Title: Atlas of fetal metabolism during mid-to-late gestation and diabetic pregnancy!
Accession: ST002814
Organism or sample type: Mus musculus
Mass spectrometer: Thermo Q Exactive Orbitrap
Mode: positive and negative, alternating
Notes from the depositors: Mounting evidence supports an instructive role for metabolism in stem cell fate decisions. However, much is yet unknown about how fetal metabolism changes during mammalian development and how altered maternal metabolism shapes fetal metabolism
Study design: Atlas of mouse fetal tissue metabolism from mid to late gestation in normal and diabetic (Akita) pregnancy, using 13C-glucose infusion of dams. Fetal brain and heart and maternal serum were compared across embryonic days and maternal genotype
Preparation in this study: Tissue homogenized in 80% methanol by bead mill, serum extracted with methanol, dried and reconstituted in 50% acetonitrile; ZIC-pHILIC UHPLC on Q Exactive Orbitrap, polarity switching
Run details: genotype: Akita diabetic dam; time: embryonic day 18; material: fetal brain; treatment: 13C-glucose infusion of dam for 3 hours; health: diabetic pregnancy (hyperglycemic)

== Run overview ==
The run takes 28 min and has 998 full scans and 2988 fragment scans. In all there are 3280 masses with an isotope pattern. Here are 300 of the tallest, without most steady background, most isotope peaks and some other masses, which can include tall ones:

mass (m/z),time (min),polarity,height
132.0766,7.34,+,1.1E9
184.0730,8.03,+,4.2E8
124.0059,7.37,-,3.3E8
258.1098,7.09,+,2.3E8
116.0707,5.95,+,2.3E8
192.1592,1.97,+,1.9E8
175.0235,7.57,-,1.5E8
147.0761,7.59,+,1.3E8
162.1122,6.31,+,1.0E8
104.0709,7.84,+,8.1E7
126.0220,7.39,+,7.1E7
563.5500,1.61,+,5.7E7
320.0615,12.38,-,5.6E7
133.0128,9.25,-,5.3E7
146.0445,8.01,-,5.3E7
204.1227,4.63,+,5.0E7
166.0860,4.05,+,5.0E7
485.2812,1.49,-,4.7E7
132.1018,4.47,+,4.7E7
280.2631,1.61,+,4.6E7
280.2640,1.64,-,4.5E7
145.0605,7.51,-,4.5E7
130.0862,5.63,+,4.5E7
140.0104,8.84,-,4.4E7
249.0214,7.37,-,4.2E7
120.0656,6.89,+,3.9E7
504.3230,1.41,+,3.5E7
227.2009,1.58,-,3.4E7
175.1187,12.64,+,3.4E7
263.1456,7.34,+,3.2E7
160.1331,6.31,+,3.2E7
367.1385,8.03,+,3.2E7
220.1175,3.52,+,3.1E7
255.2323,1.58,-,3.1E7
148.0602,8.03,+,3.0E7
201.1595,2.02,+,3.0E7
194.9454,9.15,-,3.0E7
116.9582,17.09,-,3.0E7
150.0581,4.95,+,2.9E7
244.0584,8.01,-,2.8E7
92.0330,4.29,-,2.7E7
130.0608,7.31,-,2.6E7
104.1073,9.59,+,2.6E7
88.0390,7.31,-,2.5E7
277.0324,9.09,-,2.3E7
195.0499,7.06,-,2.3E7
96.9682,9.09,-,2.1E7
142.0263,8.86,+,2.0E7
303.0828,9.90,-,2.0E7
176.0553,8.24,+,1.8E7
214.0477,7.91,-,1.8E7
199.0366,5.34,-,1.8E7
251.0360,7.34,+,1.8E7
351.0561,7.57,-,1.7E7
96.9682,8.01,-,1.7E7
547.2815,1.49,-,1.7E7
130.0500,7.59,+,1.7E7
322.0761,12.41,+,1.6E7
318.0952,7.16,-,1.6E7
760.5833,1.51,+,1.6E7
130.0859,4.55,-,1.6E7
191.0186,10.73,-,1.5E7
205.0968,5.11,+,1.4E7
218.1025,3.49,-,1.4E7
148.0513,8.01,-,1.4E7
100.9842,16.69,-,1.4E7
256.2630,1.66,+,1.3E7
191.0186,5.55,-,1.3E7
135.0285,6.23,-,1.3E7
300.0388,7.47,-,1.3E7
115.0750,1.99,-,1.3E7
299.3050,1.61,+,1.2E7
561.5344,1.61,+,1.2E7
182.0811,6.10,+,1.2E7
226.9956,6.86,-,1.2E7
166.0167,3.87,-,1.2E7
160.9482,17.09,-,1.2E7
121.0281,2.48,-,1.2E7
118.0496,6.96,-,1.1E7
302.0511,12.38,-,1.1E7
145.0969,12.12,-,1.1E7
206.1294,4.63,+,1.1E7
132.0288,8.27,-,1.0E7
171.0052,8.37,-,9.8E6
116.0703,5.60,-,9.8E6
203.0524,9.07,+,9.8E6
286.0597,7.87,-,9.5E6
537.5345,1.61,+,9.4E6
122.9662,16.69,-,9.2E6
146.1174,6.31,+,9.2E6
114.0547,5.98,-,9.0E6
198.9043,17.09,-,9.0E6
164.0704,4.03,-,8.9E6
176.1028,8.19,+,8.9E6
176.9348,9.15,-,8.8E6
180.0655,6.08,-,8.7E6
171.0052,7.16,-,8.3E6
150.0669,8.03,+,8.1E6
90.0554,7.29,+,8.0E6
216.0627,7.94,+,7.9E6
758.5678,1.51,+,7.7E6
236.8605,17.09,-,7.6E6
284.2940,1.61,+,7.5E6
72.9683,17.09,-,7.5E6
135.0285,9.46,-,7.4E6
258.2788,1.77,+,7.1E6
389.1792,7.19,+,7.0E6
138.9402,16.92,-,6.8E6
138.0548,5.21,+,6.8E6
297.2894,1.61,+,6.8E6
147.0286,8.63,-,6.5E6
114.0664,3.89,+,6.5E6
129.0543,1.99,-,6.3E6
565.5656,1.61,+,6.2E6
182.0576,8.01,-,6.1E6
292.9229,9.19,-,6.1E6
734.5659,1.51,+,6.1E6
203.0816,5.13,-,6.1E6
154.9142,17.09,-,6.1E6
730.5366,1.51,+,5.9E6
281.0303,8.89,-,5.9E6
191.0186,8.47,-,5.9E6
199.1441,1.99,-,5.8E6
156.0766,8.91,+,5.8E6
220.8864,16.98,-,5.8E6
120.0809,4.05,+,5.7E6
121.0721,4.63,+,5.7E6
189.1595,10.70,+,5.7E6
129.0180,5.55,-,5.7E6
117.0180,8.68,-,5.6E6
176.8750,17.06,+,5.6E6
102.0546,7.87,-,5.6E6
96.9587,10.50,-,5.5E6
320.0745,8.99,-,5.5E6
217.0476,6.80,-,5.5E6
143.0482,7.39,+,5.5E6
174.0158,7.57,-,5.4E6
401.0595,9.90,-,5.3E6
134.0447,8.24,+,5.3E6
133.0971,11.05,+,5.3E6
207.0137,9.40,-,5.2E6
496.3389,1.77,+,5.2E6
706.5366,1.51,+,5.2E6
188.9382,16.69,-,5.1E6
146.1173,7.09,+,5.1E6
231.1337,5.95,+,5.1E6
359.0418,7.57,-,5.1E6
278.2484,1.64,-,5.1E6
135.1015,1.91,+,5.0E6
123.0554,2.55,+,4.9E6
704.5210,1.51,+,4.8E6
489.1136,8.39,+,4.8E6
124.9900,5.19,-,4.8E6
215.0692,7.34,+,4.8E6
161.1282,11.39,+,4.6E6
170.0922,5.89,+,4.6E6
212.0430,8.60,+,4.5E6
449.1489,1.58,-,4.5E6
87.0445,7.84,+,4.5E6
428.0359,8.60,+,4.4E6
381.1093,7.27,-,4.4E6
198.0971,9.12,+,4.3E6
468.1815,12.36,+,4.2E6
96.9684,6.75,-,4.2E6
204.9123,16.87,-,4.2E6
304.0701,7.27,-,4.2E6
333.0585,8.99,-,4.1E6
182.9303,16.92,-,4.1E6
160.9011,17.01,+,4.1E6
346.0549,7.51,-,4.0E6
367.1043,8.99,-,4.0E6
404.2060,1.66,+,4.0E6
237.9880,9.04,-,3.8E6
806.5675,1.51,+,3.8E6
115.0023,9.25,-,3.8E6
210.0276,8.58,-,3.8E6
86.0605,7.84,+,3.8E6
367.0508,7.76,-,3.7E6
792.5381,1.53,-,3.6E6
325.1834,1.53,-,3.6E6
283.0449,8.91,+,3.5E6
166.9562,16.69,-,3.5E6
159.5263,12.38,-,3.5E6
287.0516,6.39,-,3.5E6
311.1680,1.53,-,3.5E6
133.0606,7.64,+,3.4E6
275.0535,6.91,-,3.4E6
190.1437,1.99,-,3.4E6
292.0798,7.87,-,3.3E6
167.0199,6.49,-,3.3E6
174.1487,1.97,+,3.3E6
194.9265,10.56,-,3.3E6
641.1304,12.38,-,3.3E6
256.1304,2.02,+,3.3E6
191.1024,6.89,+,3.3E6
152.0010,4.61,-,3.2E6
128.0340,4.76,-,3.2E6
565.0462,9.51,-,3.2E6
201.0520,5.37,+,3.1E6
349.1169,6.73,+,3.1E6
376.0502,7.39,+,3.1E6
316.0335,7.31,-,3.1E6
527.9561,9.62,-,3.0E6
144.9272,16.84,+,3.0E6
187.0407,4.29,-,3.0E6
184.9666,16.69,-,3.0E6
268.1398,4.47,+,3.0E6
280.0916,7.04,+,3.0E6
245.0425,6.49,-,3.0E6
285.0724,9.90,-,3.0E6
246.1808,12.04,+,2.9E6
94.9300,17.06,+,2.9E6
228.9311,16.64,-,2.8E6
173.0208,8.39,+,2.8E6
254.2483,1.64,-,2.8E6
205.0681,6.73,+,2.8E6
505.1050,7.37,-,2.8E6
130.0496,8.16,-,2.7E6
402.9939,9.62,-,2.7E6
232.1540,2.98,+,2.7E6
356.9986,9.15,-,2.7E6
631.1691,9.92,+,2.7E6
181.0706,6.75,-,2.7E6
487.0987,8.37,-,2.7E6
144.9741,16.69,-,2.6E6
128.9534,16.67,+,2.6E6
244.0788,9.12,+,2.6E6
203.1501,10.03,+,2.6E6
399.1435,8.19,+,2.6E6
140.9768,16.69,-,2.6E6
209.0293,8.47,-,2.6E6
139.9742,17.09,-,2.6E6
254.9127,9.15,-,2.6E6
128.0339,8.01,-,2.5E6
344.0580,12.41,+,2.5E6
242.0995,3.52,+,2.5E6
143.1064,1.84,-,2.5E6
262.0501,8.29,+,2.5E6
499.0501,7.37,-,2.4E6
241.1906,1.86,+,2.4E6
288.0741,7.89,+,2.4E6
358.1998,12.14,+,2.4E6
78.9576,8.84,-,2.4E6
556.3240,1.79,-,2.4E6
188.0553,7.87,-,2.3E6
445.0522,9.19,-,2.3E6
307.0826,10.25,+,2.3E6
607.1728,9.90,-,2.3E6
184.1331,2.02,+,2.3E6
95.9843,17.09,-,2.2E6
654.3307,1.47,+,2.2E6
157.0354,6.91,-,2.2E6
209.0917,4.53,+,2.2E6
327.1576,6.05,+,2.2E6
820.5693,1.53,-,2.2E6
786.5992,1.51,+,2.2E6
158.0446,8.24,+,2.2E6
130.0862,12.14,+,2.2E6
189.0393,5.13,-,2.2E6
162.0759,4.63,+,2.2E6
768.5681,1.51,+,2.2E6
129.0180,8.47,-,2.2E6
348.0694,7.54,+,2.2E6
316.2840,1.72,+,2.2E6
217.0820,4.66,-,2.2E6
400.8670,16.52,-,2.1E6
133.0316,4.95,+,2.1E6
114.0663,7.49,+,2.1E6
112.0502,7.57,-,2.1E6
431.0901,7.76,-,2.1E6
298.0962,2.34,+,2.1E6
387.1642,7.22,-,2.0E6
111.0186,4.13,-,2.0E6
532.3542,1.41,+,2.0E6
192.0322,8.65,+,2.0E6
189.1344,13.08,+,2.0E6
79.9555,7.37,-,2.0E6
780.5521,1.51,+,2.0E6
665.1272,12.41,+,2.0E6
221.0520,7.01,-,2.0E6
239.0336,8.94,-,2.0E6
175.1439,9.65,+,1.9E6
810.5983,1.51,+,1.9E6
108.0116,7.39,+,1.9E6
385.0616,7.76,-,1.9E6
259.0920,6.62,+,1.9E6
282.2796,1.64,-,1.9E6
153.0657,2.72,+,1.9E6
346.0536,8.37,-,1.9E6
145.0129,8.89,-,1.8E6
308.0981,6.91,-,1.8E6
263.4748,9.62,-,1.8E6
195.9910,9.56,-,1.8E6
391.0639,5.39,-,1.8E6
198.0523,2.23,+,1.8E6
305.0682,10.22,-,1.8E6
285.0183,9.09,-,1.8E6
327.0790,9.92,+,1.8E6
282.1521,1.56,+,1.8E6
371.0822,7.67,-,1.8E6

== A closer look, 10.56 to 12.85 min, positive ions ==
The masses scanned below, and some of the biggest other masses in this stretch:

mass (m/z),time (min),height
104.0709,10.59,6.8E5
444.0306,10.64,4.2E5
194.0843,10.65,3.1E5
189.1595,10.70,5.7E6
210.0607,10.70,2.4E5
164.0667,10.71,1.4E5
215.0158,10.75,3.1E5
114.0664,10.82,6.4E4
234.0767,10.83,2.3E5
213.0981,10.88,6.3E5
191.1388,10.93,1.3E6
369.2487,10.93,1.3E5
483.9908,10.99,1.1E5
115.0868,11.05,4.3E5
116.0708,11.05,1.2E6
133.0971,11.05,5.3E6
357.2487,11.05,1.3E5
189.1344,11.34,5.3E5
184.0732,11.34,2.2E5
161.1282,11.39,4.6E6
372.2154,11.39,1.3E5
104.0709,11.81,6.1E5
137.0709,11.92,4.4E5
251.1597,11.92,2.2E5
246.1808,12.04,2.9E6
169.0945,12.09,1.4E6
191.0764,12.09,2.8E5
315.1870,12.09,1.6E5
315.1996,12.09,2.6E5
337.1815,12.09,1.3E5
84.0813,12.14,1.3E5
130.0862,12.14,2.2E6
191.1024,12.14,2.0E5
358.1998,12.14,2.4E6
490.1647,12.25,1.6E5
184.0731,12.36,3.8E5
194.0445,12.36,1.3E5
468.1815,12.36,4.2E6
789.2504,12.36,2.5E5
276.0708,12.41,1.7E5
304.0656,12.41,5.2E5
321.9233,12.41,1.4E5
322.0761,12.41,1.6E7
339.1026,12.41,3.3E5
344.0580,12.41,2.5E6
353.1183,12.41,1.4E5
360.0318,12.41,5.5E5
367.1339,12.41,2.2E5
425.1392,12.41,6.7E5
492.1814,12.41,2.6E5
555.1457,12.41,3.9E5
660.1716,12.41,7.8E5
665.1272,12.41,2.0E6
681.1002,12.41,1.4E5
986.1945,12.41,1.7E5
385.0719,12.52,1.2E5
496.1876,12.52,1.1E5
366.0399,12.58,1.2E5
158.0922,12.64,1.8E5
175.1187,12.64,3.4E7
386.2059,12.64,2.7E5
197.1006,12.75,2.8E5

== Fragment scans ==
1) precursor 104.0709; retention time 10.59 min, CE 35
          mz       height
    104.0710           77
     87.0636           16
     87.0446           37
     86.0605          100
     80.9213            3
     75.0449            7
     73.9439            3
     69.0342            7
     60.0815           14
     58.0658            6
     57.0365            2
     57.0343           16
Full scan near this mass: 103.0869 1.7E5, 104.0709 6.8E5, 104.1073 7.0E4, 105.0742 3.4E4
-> [M+H]+ of C4H9NO2; a weak lead is 3-aminoisobutanoic acid, CC(CN)C(=O)O or something close to it. Confidence 0.54.
Structure candidates for C4H9NO2 [M+H]+, most likely first: 3-aminoisobutanoic acid, CC(CN)C(=O)O, p=48% | other, p=52%
Peak formulas, by exact mass: 57.0343 = C3H5O+ (CH5NO lost) | 58.0658 = C3H8N+ (CH2O2 lost) | 60.0815 = C3H10N+ (CO2 lost) | 69.0342 = C4H5O+ (H2O + NH3 lost) | 75.0449 = C3H7O2+ (CH3N lost) | 86.0605 = C4H8NO+ (H2O lost) | 87.0446 = C4H7O2+ (NH3 lost) | 104.0710 = precursor

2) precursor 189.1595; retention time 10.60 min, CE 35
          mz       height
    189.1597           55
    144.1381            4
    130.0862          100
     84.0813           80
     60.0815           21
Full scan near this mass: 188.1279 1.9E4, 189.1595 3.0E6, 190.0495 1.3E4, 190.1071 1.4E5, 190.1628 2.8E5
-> The ion is C9H21N2O2+. Confidence 1.00. Likely class: Carboxylic acids and derivatives.
Peak formulas, by exact mass: 60.0815 = C3H10N+ | 84.0813 = C5H10N+ | 130.0862 = C6H12NO2+ (C3H9N lost) | 189.1597 = precursor

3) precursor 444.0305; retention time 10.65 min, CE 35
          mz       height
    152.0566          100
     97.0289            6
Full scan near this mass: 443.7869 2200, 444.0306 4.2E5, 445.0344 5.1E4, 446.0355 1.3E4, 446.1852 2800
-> [M+H]+ of C10H15N5O11P2, probably Guanosine diphosphate, Nc1nc(=O)c2ncn(C3OC(COP(=O)(O)OP(=O)(O)O)C(O)C3O)c2[nH]1. Confidence 0.74.
Structure candidates for C10H15N5O11P2 [M+H]+, most likely first: Guanosine diphosphate, Nc1nc(=O)c2ncn(C3OC(COP(=O)(O)OP(=O)(O)O)C(O)C3O)c2[nH]1, p=74% | other, p=26%
Peak formulas, by exact mass: 97.0289 = C5H5O2+ | 152.0566 = C5H6N5O+ protonated guanine

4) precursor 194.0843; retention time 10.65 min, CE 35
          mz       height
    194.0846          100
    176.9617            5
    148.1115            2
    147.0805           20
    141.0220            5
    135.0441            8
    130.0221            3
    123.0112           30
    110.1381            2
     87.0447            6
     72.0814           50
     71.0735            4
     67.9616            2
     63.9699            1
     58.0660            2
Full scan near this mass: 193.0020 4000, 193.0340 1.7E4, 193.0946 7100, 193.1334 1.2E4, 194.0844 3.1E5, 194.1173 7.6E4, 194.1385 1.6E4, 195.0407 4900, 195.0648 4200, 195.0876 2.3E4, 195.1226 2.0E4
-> Tentative composition C7H16NO3S+. Confidence 0.77.
Peak formulas, by exact mass: 72.0814 = C4H10N+ | 87.0447 = C4H7O2+ | 123.0112 = C3H7O3S+ (C4H9N lost) | 194.0846 = precursor

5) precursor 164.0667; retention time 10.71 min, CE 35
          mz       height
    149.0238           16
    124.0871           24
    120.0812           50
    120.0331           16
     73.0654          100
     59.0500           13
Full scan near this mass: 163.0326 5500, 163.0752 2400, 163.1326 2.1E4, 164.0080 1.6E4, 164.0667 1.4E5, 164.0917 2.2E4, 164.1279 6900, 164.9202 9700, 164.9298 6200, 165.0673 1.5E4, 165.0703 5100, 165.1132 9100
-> Not annotated.

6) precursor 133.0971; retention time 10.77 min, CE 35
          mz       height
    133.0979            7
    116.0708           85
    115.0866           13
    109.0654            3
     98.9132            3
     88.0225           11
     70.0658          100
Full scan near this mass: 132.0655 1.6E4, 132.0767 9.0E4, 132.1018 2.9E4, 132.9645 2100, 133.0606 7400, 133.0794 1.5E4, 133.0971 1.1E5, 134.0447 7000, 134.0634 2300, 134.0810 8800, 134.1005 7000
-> [M+H]+ of C5H12N2O2, probably Ornithine, NCCCC(N)C(=O)O. Confidence 0.83.
Structure candidates for C5H12N2O2 [M+H]+, most likely first: Ornithine, NCCCC(N)C(=O)O, p=83% | other, p=17%
Peak formulas, by exact mass: 70.0658 = C4H8N+ (CH5NO2 lost) | 115.0866 = C5H11N2O+ (H2O lost) | 116.0708 = C5H10NO2+ (NH3 lost) | 133.0979 = precursor

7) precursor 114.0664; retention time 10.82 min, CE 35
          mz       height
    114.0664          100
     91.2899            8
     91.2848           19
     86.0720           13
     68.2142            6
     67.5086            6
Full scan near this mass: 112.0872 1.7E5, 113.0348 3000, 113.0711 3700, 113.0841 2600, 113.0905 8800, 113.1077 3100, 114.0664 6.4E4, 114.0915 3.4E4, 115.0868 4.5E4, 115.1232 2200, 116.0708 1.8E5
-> The ion is C4H8N3O+. This scan alone may not settle the call.

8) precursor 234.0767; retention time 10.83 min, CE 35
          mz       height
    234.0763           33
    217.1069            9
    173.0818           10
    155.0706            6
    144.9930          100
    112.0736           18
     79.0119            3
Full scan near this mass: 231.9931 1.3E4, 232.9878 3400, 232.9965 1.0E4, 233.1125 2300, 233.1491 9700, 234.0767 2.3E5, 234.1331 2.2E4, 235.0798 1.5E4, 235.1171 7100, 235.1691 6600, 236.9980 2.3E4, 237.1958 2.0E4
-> Tentatively C[N+](C)(CCO)CCCS(=O)(=O)[O-] (C7H17NO4S, [M+Na]+). Confidence 0.59. Likely class: Organic sulfonic acids and derivatives.
Structure candidates for C7H17NO4S [M+Na]+, most likely first: C[N+](C)(CCO)CCCS(=O)(=O)[O-], p=59% | other, p=41%
Peak formulas, by exact mass: 112.0736 = C4H11NNaO+ | 144.9930 = C3H6NaO3S+ (C4H11NO lost) | 234.0763 = precursor

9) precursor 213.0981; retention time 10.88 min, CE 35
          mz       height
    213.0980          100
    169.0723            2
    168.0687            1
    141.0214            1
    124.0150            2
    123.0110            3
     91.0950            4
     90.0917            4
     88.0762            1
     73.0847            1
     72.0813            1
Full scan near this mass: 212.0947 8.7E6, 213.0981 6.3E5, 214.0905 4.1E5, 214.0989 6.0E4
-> The ion is C7H18NO4S+. The selected precursor is its M+1 isotope peak. Confidence 0.98.

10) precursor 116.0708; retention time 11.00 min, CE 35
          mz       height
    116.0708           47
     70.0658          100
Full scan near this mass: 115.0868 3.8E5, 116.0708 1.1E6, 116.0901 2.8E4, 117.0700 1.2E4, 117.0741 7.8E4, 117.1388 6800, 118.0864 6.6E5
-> This mass peaks at the same time as that of scan 6, and the two masses fit one molecule, C5H12N2O2, as [M+H]+ there and [M+H-NH3]+ here. Without that clue: C5H9NO2, seen as [M+H]+; assigned to Proline, O=C(O)C1CCCN1. Confidence 0.91. Likely class: Carboxylic acids and derivatives.
Structure candidates for C5H9NO2 [M+H]+, most likely first: Proline, O=C(O)C1CCCN1, p=91% | other, p=9%
Peak formulas, by exact mass: 70.0658 = C4H8N+ pyrrolinium (proline/pyrrolidine immonium) | 116.0708 = precursor

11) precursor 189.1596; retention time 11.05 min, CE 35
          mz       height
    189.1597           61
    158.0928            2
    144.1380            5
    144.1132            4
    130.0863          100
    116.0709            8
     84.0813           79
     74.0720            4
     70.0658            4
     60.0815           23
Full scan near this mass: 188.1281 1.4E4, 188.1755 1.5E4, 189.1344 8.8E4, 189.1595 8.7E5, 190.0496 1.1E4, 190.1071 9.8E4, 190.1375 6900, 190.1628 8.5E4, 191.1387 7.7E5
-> The ion is C9H21N2O2+. Confidence 1.00. Likely class: Carboxylic acids and derivatives.
Peak formulas, by exact mass: 60.0815 = C3H10N+ | 84.0813 = C5H10N+ | 116.0709 = C5H10NO2+ (C4H11N lost) | 130.0863 = C6H12NO2+ (C3H9N lost) | 144.1380 = C8H18NO+ (CH3NO lost) | 189.1597 = precursor

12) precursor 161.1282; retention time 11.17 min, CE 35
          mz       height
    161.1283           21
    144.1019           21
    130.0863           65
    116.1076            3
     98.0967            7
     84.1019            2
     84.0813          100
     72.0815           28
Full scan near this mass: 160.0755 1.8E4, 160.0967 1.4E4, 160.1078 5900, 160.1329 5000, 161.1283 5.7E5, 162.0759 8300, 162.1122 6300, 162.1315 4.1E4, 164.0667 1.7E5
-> [M+H]+ of N-Methyllysine (C7H16N2O2); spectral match. CNCCCCC(N)C(=O)O Regioisomers cannot be ruled out by MS2.
Peak formulas, by exact mass: 84.0813 = C5H10N+ (C2H7NO2 lost) | 98.0967 = C6H12N+ (CH5NO2 lost) | 116.1076 = C6H14NO+ (CH3NO lost) | 130.0863 = C6H12NO2+ (CH5N lost) | 144.1019 = C7H14NO2+ (NH3 lost) | 161.1283 = precursor

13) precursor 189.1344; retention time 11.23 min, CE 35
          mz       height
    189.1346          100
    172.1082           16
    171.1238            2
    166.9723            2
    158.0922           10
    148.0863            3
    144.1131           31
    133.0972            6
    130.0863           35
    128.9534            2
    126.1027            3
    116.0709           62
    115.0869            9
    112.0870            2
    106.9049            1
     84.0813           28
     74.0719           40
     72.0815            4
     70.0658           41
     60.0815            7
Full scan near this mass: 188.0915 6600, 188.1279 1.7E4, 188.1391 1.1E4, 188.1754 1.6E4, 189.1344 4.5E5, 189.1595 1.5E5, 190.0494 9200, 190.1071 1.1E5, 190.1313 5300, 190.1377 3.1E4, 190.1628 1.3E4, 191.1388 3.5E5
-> [M+H]+ of C7H16N4O2. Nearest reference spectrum Targinine, CNC(=N)NCCCC(N)C(=O)O; the fit is partial, so an isomer is as likely.
Peak formulas, by exact mass: 70.0658 = C4H8N+ | 72.0815 = C4H10N+ | 112.0870 = C5H10N3+ (C2H7NO2 lost) | 115.0869 = C5H11N2O+ (C2H6N2O lost) | 116.0709 = C5H10NO2+ (C2H7N3 lost) | 126.1027 = C6H12N3+ (CH5NO2 lost) | 133.0972 = C5H13N2O2+ (C2H4N2 lost) | 144.1131 = C6H14N3O+ (CH3NO lost) | 158.0922 = C6H12N3O2+ (CH5N lost) | 171.1238 = C7H15N4O+ (H2O lost) | 172.1082 = C7H14N3O2+ (NH3 lost) | 189.1346 = precursor

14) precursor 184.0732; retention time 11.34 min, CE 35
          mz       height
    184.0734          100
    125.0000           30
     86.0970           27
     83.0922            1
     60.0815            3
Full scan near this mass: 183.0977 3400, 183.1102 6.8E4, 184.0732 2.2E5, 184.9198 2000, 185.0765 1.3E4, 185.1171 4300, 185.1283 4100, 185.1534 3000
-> C5H15NO4P, seen as [M]+; assigned to Phosphocholine, C[N+](C)(C)CCOP(=O)([O-])O. Confidence 0.96.
Structure candidates for C5H14NO4P [M]+, most likely first: Phosphocholine, C[N+](C)(C)CCOP(=O)([O-])O, p=96% | other, p=4%
Peak formulas, by exact mass: 60.0815 = C3H10N+ protonated trimethylamine | 86.0970 = C5H12N+ (H3PO4 lost) | 125.0000 = C2H6O4P+ (C3H9N lost) | 184.0734 = precursor

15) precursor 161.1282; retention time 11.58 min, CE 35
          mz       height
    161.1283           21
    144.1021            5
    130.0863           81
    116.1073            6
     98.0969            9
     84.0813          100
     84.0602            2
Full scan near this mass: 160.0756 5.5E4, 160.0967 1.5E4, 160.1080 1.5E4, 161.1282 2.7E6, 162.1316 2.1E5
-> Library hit: N-Methyllysine; C7H16N2O2; [M+H]+; N(C)CCCCC(N)C(=O)O.
Peak formulas, by exact mass: 84.0813 = C5H10N+ (C2H7NO2 lost) | 98.0969 = C6H12N+ (CH5NO2 lost) | 116.1073 = C6H14NO+ (CH3NO lost) | 130.0863 = C6H12NO2+ (CH5N lost) | 144.1021 = C7H14NO2+ (NH3 lost) | 161.1283 = precursor

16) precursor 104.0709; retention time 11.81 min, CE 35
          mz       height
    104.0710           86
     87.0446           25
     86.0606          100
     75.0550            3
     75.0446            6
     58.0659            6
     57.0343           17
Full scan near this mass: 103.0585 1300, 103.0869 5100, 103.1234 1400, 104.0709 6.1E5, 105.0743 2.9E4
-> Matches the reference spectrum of 3-aminoisobutanoic acid. Formula C4H9NO2, ion [M+H]+, structure CC(CN)C(=O)O. A positional isomer or stereoisomer could give the same spectrum.
Peak formulas, by exact mass: 57.0343 = C3H5O+ (CH5NO lost) | 75.0446 = C3H7O2+ (CH3N lost) | 86.0606 = C4H8NO+ (H2O lost) | 87.0446 = C4H7O2+ (NH3 lost) | 104.0710 = precursor

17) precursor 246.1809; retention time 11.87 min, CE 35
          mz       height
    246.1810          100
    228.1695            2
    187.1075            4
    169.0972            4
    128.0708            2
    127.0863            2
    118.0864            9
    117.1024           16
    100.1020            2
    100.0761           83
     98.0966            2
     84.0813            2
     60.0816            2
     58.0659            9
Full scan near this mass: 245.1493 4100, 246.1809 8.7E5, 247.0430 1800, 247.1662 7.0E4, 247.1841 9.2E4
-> Likely formula C11H24N3O3 ([M]+, ion C11H24N3O3+). Confidence 0.71.
Structure candidates for C11H24N3O3 [M]+, most likely first: C[N+](C)(C)CC(=O)NCCCCC(N)C(=O)O, p=22% | C[N+](C)(C)CC(=O)NC(CCCCN)C(=O)O (in silico), p=12% | other, p=66%
Peak formulas, by exact mass: 58.0659 = C3H8N+ | 100.0761 = C5H10NO+ | 117.1024 = C5H13N2O+ | 118.0864 = C5H12NO2+ | 169.0972 = C8H13N2O2+ | 187.1075 = C8H15N2O3+ (C3H9N lost) | 246.1810 = precursor

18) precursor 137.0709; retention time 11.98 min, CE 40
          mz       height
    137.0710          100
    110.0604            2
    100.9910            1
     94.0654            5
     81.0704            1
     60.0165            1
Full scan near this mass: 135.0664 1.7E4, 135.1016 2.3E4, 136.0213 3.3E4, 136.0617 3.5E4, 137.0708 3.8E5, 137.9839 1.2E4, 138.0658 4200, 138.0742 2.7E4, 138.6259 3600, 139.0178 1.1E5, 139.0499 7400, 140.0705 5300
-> The ion is C7H9N2O+. Confidence 0.98.
Peak formulas, by exact mass: 81.0704 = C6H9+ (CN2O lost) | 94.0654 = C6H8N+ (HNCO lost) | 110.0604 = C6H8NO+ (HCN lost) | 137.0710 = precursor

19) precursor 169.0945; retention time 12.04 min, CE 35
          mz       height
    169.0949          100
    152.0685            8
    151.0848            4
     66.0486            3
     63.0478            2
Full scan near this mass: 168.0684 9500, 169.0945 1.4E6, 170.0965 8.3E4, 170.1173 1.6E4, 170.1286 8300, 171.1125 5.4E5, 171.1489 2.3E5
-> The ion is C6H14N2NaO2+. Confidence 0.97.
Peak formulas, by exact mass: 151.0848 = C6H12N2NaO+ (H2O lost) | 152.0685 = C6H11NNaO2+ (NH3 lost) | 169.0949 = precursor

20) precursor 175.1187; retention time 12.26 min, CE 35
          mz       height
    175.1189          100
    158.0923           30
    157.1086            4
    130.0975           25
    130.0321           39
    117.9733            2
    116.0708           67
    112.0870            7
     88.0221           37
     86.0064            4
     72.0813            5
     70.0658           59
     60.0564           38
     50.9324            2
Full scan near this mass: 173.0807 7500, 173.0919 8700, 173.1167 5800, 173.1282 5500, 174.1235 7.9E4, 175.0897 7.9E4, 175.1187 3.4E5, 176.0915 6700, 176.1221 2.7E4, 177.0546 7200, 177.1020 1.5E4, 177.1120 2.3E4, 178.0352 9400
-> Arginine, C6H14N4O2, [M+H]+, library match (level 2). SMILES N=C(N)NCCCC(N)C(=O)O.
Peak formulas, by exact mass: 70.0658 = C4H8N+ | 72.0813 = C4H10N+ | 112.0870 = C5H10N3+ (CH5NO2 lost) | 116.0708 = C5H10NO2+ (piece *CCCC(N)C(=O)O) | 130.0975 = C5H12N3O+ (CH3NO lost) | 157.1086 = C6H13N4O+ (H2O lost) | 158.0923 = C6H12N3O2+ (NH3 lost) | 175.1189 = precursor

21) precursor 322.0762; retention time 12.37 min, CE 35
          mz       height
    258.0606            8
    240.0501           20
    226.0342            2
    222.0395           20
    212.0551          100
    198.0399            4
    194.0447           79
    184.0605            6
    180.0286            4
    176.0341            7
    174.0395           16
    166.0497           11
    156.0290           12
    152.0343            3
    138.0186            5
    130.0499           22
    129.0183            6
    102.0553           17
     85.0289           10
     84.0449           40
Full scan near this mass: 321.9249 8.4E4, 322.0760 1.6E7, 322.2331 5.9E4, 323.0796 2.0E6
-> Likely formula C11H15NO10 ([M+H]+, ion C11H16NO10+). Confidence 1.00. Likely class: Carboxylic acids and derivatives.
Peak formulas, by exact mass: 84.0449 = C4H6NO+ | 85.0289 = C4H5O2+ | 102.0553 = C4H8NO2+ | 129.0183 = C5H5O4+ | 130.0499 = C5H8NO3+ | 138.0186 = C6H4NO3+ | 156.0290 = C6H6NO4+ | 166.0497 = C8H8NO3+ | 174.0395 = C6H8NO5+ | 176.0341 = C9H6NO3+ | 180.0286 = C8H6NO4+ | 184.0605 = C8H10NO4+ | 194.0447 = C9H8NO4+ | 212.0551 = C9H10NO5+ | 222.0395 = C10H8NO5+ | 240.0501 = C10H10NO6+ | 258.0606 = C10H12NO7+ (CH2O2 + H2O lost)

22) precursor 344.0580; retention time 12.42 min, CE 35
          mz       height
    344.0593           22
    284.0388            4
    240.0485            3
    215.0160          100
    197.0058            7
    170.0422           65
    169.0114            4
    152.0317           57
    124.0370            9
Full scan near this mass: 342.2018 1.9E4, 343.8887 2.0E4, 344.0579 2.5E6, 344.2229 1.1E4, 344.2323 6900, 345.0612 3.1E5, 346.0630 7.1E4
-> Elutes with scan 21, and the two masses fit one molecule, C11H15NO10, as [M+H]+ there and [M+Na]+ here. The ion is then C11H15NNaO10+.
Structure candidates for C11H15NO10 [M+Na]+, most likely first: O=C(O)CCC(NC(=O)CC(O)(CC(=O)O)C(=O)O)C(=O)O, p=16% | O=C(O)CCC(NC(=O)C(O)(CC(=O)O)CC(=O)O)C(=O)O, p=5% | NC(CCC(=O)OC(CC(=O)O)(CC(=O)O)C(=O)O)C(=O)O, p=5% | NC(CCC(=O)O)C(=O)OC(CC(=O)O)(CC(=O)O)C(=O)O, p=4% | other, p=70%
Peak formulas, by exact mass: 124.0370 = C4H7NNaO2+ | 152.0317 = C5H7NNaO3+ | 169.0114 = C5H6NaO5+ | 170.0422 = C5H9NNaO4+ | 197.0058 = C6H6NaO6+ | 215.0160 = C6H8NaO7+ | 284.0388 = C9H11NNaO8+ (C2H4O2 lost) | 344.0593 = precursor

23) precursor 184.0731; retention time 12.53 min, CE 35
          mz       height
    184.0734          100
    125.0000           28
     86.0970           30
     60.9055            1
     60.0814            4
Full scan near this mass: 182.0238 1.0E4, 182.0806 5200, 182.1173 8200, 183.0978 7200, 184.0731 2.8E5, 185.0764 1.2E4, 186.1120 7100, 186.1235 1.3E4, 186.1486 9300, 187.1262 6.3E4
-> C5H15NO4P, seen as [M]+; assigned to Phosphocholine, C[N+](C)(C)CCOP(=O)([O-])O. Confidence 0.96.
Structure candidates for C5H14NO4P [M]+, most likely first: Phosphocholine, C[N+](C)(C)CCOP(=O)([O-])O, p=96% | other, p=4%
Peak formulas, by exact mass: 60.0814 = C3H10N+ protonated trimethylamine | 86.0970 = C5H12N+ (H3PO4 lost) | 125.0000 = C2H6O4P+ (C3H9N lost) | 184.0734 = precursor

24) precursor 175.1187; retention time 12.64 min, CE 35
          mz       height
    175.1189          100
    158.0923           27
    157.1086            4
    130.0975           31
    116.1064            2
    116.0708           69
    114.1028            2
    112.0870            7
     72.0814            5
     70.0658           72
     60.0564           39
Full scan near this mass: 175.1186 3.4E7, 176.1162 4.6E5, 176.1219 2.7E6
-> Arginine, C6H14N4O2, [M+H]+, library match (level 2). SMILES N=C(N)NCCCC(N)C(=O)O Regioisomers cannot be ruled out by MS2.
Peak formulas, by exact mass: 70.0658 = C4H8N+ | 72.0814 = C4H10N+ | 112.0870 = C5H10N3+ (CH5NO2 lost) | 114.1028 = C5H12N3+ (CH3NO2 lost) | 116.0708 = C5H10NO2+ (piece *CCCC(N)C(=O)O) | 130.0975 = C5H12N3O+ (CH3NO lost) | 157.1086 = C6H13N4O+ (H2O lost) | 158.0923 = C6H12N3O2+ (NH3 lost) | 175.1189 = precursor

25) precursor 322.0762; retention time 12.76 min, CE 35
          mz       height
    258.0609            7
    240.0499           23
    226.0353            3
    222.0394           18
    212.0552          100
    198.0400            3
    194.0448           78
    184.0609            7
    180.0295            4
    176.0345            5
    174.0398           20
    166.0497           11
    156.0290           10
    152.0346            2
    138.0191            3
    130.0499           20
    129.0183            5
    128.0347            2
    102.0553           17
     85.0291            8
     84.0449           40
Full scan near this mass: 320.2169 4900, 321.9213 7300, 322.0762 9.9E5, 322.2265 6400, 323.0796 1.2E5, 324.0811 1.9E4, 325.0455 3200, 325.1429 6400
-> Likely formula C11H15NO10 ([M+H]+, ion C11H16NO10+). Confidence 1.00.
Peak formulas, by exact mass: 84.0449 = C4H6NO+ | 85.0291 = C4H5O2+ | 102.0553 = C4H8NO2+ | 129.0183 = C5H5O4+ | 130.0499 = C5H8NO3+ | 156.0290 = C6H6NO4+ | 166.0497 = C8H8NO3+ | 174.0398 = C6H8NO5+ | 176.0345 = C9H6NO3+ | 184.0609 = C8H10NO4+ | 194.0448 = C9H8NO4+ | 212.0552 = C9H10NO5+ | 222.0394 = C10H8NO5+ | 240.0499 = C10H10NO6+ | 258.0609 = C10H12NO7+ (CH2O2 + H2O lost)

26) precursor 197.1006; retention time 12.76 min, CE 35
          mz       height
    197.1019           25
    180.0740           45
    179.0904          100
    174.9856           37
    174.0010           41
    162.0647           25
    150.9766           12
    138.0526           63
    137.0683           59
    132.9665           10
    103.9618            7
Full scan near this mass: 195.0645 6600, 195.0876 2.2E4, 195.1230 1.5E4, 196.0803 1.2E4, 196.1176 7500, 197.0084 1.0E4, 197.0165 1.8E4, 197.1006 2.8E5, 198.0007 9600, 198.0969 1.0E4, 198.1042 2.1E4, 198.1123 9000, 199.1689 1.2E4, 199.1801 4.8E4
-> Formula C6H14N4O2, ion [M+Na]+. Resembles Arginine (N=C(N)NCCCC(N)C(=O)O) but not peak for peak; possibly an isomer.
Peak formulas, by exact mass: 137.0683 = C5H10N2NaO+ (CH4N2O lost) | 138.0526 = C5H9NNaO2+ (CH5N3 lost) | 179.0904 = C6H12N4NaO+ (H2O lost) | 180.0740 = C6H11N3NaO2+ (NH3 lost) | 197.1019 = precursor

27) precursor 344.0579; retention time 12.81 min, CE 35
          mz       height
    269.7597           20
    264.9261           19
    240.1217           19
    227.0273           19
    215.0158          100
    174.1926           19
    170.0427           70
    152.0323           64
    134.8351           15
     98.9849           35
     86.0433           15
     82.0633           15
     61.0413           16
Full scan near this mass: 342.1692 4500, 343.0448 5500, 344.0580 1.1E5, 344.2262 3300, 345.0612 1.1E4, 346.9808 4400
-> This mass peaks at the same time as that of scan 21, and the two masses fit one molecule, C11H15NO10, as [M+H]+ there and [M+Na]+ here. The ion is then C11H15NNaO10+.
Peak formulas, by exact mass: 82.0633 = C3H9NNa+ | 152.0323 = C5H7NNaO3+ | 170.0427 = C5H9NNaO4+ | 215.0158 = C6H8NaO7+

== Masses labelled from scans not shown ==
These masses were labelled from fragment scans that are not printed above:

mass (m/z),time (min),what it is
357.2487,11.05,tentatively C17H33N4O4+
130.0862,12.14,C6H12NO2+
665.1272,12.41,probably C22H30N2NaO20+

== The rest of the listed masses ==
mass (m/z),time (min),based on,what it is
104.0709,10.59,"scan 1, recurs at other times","tentatively 3-aminoisobutanoic acid or an isomer, C4H9NO2 [M+H]+ (perhaps background, or a peak's tail)"
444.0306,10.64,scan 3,"likely Guanosine diphosphate, C10H15N5O11P2 [M+H]+"
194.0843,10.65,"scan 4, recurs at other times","tentatively C7H16NO3S+ (perhaps background, or a peak's tail)"
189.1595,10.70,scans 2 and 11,C9H21N2O2+
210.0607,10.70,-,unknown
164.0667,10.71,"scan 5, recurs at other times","unknown (perhaps background, or a peak's tail)"
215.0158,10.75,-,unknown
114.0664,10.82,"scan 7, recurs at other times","probably C4H8N3O+ (perhaps background, or a peak's tail)"
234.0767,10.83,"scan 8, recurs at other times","tentatively C[N+](C)(CCO)CCCS(=O)(=O)[O-], C7H17NO4S [M+Na]+, usually a lab contaminant (perhaps background, or a peak's tail)"
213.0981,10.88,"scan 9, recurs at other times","perhaps an isotope peak of C7H18NO4S+ (perhaps background, or a peak's tail)"
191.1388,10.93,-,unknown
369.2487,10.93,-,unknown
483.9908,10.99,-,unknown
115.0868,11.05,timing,probably [M+H-H2O]+ of the molecule that gives 133.0971 (likely Ornithine)
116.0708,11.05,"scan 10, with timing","Proline, C5H9NO2 [M+H]+, though it may just be [M+H-NH3]+ of the molecule that gives 133.0971 (likely Ornithine)"
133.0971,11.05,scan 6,"likely Ornithine, C5H12N2O2 [M+H]+"
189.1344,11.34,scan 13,"tentatively Targinine or an isomer, C7H16N4O2 [M+H]+"
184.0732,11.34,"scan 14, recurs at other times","Phosphocholine, C5H15NO4P [M]+ (perhaps background, or a peak's tail)"
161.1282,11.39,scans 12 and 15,"putatively N-Methyllysine, C7H16N2O2 [M+H]+"
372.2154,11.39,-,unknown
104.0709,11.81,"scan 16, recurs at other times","putatively 3-aminoisobutanoic acid, C4H9NO2 [M+H]+ (perhaps background, or a peak's tail)"
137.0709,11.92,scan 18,C7H9N2O+
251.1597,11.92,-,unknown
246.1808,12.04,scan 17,probably C11H24N3O3 [M]+
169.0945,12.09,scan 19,"C6H14N2NaO2+, which with 191.0764 and 315.1996 fits [M+Na]+ of C6H14N2O2"
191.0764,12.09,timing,probably [M+2Na-H]+ of the molecule that gives 169.0945 (C6H14N2O2)
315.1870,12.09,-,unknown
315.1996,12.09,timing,probably [2M+Na]+ of the molecule that gives 169.0945 (C6H14N2O2)
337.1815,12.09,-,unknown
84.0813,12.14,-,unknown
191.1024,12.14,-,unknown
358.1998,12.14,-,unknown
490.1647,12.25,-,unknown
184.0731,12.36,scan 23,"Phosphocholine, C5H15NO4P [M]+"
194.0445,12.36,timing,probably an in-source fragment of the molecule that gives 322.0761 (C11H15NO10)
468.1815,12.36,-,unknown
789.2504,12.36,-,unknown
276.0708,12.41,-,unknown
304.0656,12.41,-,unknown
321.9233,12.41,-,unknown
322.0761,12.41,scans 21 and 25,probably C11H15NO10 [M+H]+
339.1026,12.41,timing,probably [M+NH4]+ of the molecule that gives 322.0761 (C11H15NO10)
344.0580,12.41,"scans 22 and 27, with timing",probably [M+Na]+ of the molecule that gives 322.0761 (C11H15NO10)
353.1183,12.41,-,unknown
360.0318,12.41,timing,probably [M+K]+ of the molecule that gives 322.0761 (C11H15NO10)
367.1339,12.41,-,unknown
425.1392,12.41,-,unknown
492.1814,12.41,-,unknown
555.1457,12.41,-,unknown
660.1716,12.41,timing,probably [2M+NH4]+ of the molecule that gives 322.0761 (C11H15NO10)
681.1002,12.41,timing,probably [2M+K]+ of the molecule that gives 322.0761 (C11H15NO10)
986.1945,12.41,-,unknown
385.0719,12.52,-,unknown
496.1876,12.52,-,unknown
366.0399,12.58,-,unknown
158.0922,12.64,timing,probably [M+H-NH3]+ of the molecule that gives 175.1187 (putatively Arginine)
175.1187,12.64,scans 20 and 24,"putatively Arginine, C6H14N4O2 [M+H]+"
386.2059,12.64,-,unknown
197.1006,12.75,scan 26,"tentatively Arginine or an isomer, C6H14N4O2 [M+Na]+"

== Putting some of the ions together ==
- At 11.05 min, 2 masses probably come from one molecule, likely Ornithine (C5H12N2O2): 133.0971 [M+H]+ and 115.0868 [M+H-H2O]+.
- At 12.09 min, 3 masses probably come from one molecule, C6H14N2O2: 169.0945 [M+Na]+, 191.0764 [M+2Na-H]+ and 315.1996 [2M+Na]+.
- At 12.41 min, 7 masses probably come from one molecule, C11H15NO10: 322.0761 [M+H]+, 344.0580 [M+Na]+, 339.1026 [M+NH4]+, 360.0318 [M+K]+, 660.1716 [2M+NH4]+, 681.1002 [2M+K]+ and 194.0445 fragment.
- At 12.64 min, 2 masses probably come from one molecule, putatively Arginine (C6H14N4O2): 175.1187 [M+H]+ and 158.0922 [M+H-NH3]+.